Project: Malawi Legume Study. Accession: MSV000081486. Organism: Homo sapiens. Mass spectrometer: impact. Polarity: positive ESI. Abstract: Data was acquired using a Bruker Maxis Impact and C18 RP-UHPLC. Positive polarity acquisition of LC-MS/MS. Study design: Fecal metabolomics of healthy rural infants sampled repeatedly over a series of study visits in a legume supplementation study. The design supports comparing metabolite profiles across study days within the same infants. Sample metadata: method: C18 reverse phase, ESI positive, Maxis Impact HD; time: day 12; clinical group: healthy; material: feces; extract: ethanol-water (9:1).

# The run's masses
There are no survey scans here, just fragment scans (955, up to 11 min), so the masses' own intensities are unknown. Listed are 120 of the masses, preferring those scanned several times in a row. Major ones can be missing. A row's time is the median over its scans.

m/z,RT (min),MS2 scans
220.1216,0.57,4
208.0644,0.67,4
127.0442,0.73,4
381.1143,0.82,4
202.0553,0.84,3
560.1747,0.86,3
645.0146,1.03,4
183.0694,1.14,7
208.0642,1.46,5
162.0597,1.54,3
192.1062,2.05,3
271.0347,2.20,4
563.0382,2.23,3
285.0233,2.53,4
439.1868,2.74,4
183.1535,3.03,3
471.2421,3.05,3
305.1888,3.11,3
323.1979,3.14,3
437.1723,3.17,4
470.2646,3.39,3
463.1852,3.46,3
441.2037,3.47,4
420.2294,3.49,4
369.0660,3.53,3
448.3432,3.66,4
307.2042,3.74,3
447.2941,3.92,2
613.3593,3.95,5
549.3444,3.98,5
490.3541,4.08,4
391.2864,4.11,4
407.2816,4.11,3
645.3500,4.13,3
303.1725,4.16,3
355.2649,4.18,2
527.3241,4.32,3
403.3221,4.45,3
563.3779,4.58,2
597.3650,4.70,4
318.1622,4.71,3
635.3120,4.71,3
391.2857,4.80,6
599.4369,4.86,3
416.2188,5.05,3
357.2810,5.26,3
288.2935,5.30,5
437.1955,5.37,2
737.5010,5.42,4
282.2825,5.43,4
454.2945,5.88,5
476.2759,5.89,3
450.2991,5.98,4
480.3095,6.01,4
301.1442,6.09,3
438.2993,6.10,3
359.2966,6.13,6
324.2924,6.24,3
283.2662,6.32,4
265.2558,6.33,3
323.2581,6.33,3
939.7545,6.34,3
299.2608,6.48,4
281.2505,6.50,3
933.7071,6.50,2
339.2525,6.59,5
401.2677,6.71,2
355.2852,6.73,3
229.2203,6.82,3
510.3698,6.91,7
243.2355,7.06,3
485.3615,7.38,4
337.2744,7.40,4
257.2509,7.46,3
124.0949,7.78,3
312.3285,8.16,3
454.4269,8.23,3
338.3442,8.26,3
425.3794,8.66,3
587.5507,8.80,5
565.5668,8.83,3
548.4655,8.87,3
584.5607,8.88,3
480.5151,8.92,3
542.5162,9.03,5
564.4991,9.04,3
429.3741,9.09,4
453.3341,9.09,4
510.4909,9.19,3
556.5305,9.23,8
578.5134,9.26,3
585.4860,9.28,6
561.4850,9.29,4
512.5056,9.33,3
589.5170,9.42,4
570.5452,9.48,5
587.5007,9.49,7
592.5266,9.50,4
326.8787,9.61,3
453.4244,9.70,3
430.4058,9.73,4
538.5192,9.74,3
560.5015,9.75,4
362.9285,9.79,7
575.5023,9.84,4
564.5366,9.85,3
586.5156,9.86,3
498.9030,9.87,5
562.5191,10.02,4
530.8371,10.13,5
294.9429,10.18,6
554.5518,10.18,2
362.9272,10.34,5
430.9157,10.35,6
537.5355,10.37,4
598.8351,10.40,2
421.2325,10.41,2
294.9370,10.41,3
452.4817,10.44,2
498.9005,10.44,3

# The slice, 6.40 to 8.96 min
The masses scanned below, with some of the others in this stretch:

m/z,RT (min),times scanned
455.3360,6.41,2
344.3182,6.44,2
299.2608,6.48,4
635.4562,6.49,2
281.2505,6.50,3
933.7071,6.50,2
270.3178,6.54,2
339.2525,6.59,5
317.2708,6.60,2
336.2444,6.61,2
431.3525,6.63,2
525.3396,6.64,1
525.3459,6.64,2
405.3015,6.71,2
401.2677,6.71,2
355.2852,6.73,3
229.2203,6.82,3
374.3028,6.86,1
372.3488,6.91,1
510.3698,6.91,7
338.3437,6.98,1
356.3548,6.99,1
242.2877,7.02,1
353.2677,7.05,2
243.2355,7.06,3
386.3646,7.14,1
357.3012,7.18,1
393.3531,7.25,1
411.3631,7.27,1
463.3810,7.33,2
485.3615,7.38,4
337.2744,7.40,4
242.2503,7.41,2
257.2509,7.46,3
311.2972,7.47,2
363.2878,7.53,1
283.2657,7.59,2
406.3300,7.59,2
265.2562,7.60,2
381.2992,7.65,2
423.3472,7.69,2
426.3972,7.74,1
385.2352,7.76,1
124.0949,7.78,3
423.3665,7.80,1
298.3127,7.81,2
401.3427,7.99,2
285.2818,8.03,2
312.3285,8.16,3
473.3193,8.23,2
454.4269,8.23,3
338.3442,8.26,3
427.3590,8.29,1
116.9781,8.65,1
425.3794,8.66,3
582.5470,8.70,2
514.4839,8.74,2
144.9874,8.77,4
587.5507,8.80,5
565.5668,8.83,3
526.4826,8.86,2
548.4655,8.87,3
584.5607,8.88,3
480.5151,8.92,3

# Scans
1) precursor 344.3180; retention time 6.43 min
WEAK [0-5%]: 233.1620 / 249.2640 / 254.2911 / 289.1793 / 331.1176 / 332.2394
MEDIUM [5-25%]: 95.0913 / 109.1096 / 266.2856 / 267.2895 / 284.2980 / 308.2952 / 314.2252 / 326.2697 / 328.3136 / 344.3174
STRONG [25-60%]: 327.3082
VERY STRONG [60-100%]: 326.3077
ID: The ion is C20H42NO3+. A better scan would help confirm this.
Peaks: 344.3174: C20H42NO3+ (precursor) | 326.3077: C20H40NO2+ (H2O lost) | 308.2952: C20H38NO+ (2 H2O lost) | 266.2856: C18H36N+ (C2H6O3 lost)

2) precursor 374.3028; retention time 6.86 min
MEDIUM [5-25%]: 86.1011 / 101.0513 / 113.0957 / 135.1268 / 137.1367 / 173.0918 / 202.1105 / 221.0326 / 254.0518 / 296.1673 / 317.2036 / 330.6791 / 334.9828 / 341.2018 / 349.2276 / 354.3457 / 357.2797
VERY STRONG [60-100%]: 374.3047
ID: Best ion formula, uncertain: C22H41NNaO2+. Another ion of the same compound would help confirm this.

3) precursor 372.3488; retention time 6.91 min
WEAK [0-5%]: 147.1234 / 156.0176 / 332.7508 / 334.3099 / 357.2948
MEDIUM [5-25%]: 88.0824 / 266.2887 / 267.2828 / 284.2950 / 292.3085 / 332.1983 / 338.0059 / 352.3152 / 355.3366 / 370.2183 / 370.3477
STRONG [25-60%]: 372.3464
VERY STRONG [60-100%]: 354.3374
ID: A weak lead: Cer 22:0;O2, C22H45NO3, [M+H]+.
Peaks: 372.3464: C22H46NO3+ (precursor) | 354.3374: C22H44NO2+ (H2O lost) | 284.2950: C18H38NO+ (C4H8O2 lost)

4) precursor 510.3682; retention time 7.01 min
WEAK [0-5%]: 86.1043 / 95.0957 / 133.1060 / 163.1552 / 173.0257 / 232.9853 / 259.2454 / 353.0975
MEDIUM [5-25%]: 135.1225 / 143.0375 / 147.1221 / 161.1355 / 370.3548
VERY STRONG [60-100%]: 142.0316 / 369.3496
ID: Best ion formula, uncertain: C29H53NO4P+. A better scan would help confirm this. Some main peaks are unassigned, so the spectrum may be mixed.

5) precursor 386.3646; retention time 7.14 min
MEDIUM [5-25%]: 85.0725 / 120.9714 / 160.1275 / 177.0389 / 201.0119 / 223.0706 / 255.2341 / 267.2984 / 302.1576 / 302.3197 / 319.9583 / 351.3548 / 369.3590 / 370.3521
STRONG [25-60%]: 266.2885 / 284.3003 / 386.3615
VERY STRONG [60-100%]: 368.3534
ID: Likely the lipid Cer 23:0;O2 (C23H47NO3, [M+H]+).

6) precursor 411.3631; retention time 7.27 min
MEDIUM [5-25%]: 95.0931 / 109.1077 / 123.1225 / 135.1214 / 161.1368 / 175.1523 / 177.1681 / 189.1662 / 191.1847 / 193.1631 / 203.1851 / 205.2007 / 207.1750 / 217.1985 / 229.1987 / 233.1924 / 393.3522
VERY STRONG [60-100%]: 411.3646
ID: Best ion formula, uncertain: C29H47O+. Some main peaks are unassigned, so the spectrum may be mixed.

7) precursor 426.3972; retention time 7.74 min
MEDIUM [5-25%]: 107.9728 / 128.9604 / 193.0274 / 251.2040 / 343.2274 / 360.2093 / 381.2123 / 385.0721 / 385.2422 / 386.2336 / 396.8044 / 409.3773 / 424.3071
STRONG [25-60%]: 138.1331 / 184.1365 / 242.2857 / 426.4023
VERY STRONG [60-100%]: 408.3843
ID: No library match. No confident formula. Precursor loses H2O to 408.3843.

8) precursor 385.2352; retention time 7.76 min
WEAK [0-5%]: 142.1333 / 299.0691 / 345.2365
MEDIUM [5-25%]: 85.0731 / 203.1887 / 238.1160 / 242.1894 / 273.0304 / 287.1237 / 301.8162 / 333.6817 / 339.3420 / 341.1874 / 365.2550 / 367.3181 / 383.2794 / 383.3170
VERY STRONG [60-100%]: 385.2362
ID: Best ion formula, uncertain: C22H34NaO4+. Another ion of the same compound would help confirm this.

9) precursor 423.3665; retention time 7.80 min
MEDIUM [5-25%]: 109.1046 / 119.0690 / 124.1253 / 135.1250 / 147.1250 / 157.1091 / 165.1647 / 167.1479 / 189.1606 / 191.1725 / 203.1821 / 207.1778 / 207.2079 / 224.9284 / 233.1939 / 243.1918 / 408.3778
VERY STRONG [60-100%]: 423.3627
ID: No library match. No confident formula. Low-mass fragments fit 165.1647 C12H21+, 147.1250 C5H15N4O+.

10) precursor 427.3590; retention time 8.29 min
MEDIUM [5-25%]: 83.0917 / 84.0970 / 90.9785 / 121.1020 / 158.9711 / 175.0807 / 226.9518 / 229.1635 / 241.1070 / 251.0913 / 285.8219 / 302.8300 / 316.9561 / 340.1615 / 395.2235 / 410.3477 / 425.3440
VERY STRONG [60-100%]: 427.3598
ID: Best ion formula, uncertain: C29H47O2+. A better scan would help confirm this.

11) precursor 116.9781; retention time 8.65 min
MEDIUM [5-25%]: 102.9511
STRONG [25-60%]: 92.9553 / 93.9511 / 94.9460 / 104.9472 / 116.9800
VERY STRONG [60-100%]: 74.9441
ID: Reads as inorganic or metal-containing ion.

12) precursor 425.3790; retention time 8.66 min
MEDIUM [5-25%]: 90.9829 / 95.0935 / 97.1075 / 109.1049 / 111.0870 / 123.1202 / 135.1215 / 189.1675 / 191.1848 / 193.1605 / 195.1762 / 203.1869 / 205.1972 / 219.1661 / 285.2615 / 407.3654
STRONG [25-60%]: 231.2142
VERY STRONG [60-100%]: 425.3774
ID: Best ion formula, uncertain: C30H49O+. Some main peaks are unassigned, so the spectrum may be mixed.

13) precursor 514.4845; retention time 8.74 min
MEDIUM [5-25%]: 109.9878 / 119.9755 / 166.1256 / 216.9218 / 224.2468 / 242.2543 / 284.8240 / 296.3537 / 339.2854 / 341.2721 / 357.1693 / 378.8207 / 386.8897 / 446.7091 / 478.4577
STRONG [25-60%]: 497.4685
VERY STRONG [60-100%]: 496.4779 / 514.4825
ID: The ion is C31H64NO4+.

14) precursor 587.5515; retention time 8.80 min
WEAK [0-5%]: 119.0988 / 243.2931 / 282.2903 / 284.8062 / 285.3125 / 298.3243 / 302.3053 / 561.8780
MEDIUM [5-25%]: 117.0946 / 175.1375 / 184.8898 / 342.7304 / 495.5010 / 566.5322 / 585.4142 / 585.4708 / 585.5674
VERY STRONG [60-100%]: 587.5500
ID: Best ion formula, uncertain: C36H72N2NaO2+. Another ion of the same compound would help confirm this.

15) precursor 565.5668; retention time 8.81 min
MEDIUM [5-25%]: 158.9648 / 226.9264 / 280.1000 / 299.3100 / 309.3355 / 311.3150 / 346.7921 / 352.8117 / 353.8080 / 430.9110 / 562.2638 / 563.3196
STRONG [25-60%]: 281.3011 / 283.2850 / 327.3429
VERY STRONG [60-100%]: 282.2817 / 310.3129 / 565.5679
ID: Best ion formula, uncertain: C36H73N2O2+.

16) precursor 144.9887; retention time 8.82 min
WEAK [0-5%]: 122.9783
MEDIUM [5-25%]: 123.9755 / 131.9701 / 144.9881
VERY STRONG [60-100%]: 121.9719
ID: Reads as inorganic or metal-containing ion.

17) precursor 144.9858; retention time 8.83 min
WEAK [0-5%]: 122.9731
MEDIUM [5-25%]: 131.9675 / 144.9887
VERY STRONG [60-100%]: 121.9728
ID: Reads as inorganic or metal-containing ion. A better scan would help confirm this.

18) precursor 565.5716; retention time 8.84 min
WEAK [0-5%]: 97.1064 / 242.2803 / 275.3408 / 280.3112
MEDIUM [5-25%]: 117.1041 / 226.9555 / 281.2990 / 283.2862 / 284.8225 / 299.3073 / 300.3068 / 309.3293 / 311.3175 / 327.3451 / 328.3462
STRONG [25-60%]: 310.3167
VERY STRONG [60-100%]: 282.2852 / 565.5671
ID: Best ion formula, uncertain: C36H73N2O2+. A better scan would help confirm this. Some main peaks are unassigned, so the spectrum may be mixed.

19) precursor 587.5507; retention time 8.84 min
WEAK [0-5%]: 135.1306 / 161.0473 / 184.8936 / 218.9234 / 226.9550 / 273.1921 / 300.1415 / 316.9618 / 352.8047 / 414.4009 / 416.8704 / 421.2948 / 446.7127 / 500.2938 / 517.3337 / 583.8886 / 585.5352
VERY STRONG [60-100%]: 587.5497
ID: Best ion formula, uncertain: C36H72N2NaO2+. Another ion of the same compound would help confirm this.

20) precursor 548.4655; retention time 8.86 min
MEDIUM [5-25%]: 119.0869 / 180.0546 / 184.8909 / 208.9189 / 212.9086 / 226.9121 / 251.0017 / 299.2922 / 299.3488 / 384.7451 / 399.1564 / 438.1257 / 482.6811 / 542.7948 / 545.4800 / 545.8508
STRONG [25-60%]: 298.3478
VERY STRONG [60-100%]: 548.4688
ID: The ion is C32H63NNaO4+. Another ion of the same compound would help confirm this.

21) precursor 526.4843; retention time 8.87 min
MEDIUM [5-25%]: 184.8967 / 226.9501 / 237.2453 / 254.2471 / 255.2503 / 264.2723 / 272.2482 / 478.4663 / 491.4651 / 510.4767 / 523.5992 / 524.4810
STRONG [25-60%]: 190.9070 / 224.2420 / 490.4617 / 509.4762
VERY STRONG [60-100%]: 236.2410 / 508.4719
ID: The ion is C32H64NO4+. A better scan would help confirm this.

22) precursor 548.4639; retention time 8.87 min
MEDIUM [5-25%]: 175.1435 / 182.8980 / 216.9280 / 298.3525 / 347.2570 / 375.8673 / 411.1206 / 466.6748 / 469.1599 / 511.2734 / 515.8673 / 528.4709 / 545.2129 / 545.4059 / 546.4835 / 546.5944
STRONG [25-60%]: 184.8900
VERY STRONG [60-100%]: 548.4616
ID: The ion is C32H63NNaO4+. Another ion of the same compound would help confirm this. Some main peaks are unassigned, so the spectrum may be mixed.

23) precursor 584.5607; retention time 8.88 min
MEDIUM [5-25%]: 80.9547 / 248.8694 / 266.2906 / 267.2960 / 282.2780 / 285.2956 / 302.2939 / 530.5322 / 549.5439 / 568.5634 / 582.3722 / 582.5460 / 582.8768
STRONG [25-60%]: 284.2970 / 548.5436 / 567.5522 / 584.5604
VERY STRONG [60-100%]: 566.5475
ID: A weak lead: Cer 36:0;O3, C36H73NO4, [M+H]+.
Peaks: 584.5604: C36H74NO4+ (precursor) | 566.5475: C36H72NO3+ (H2O lost) | 548.5436: C36H70NO2+ (2 H2O lost) | 530.5322: C36H68NO+ (3 H2O lost) | 284.2970: C18H38NO+ | 282.2780: C18H36NO+

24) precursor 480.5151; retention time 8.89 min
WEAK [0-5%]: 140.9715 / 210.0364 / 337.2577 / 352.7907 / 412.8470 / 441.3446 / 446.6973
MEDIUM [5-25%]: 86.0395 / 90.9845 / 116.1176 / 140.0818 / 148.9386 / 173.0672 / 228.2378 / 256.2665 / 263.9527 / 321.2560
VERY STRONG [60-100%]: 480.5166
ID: Best ion formula, uncertain: C32H66NO+. A better scan would help confirm this.

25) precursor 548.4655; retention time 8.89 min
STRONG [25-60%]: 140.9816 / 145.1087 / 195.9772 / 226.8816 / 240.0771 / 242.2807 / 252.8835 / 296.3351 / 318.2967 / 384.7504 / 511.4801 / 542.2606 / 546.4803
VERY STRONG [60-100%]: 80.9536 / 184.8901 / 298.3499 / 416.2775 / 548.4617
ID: Best ion formula, uncertain: C32H63NNaO4+. Another ion of the same compound would help confirm this. Some main peaks are unassigned, so the spectrum may be mixed.

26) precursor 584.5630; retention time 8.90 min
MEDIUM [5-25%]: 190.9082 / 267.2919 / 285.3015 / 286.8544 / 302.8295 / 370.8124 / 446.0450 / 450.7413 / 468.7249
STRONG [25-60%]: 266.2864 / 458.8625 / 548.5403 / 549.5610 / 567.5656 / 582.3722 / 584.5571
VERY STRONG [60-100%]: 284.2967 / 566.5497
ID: A weak lead: Cer 36:0;O3, C36H73NO4, [M+H]+. Some main peaks are unassigned, so the spectrum may be mixed.

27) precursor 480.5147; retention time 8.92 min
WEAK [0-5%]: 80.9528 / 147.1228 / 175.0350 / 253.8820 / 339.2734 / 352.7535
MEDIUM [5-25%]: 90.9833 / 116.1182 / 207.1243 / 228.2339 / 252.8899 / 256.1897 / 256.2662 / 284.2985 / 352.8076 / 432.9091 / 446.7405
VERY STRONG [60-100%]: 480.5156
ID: Best ion formula, uncertain: C32H66NO+.

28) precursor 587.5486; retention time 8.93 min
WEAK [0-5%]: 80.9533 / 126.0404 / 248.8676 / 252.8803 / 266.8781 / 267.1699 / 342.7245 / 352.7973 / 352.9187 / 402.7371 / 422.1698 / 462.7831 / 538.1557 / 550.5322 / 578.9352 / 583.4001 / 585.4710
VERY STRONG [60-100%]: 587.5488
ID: Best ion formula, uncertain: C36H72N2NaO2+. Another ion of the same compound would help confirm this.

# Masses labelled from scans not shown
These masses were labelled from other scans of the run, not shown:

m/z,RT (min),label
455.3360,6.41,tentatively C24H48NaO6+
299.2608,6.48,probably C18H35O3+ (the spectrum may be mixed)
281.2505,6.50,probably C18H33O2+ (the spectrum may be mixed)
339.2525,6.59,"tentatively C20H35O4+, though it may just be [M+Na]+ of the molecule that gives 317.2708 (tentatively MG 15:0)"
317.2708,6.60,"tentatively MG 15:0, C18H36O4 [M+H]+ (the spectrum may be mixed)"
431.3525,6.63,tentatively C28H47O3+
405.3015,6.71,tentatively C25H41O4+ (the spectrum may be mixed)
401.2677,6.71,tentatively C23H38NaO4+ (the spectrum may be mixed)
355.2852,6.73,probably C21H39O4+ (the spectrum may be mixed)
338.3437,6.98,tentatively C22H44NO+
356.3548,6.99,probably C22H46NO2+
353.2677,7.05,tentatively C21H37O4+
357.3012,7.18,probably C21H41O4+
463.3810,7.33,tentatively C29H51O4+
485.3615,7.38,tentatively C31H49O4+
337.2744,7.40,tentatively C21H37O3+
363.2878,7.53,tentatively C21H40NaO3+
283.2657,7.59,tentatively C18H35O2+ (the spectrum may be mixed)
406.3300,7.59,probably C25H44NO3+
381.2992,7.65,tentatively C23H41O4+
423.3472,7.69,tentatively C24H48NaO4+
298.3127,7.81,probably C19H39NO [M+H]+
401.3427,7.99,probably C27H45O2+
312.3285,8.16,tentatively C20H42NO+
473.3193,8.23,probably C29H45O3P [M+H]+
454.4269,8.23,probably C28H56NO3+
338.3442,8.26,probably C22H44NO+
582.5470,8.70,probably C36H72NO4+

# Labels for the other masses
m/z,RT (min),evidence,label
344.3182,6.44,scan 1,probably C20H42NO3+
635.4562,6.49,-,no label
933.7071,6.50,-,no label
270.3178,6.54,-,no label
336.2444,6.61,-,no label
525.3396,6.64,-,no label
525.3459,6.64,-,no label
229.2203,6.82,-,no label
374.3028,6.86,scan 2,tentatively C22H41NNaO2+
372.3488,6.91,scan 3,"tentatively Cer 22:0;O2, C22H45NO3 [M+H]+"
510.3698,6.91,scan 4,tentatively C29H53NO4P+ (the spectrum may be mixed)
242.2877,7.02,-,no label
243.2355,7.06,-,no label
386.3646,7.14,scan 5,"likely Cer 23:0;O2, C23H47NO3 [M+H]+"
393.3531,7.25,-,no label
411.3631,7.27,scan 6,tentatively C29H47O+ (the spectrum may be mixed)
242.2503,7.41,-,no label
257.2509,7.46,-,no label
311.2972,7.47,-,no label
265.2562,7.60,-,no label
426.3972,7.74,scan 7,no label
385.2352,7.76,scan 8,tentatively C22H34NaO4+
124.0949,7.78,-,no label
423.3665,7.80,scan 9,no label
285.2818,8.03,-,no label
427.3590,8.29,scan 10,tentatively C29H47O2+
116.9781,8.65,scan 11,probably an inorganic or metal-containing ion
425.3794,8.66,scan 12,tentatively C30H49O+ (the spectrum may be mixed)
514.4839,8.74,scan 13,probably C31H64NO4+
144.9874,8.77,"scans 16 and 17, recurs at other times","probably an inorganic or metal-containing ion (perhaps background, or a peak's tail)"
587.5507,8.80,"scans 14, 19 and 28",tentatively C36H72N2NaO2+
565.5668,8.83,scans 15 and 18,tentatively C36H73N2O2+
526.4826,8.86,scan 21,probably C32H64NO4+
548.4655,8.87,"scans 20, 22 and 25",probably C32H63NNaO4+
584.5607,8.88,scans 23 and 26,"tentatively Cer 36:0;O3, C36H73NO4 [M+H]+"
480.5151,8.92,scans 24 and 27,tentatively C32H66NO+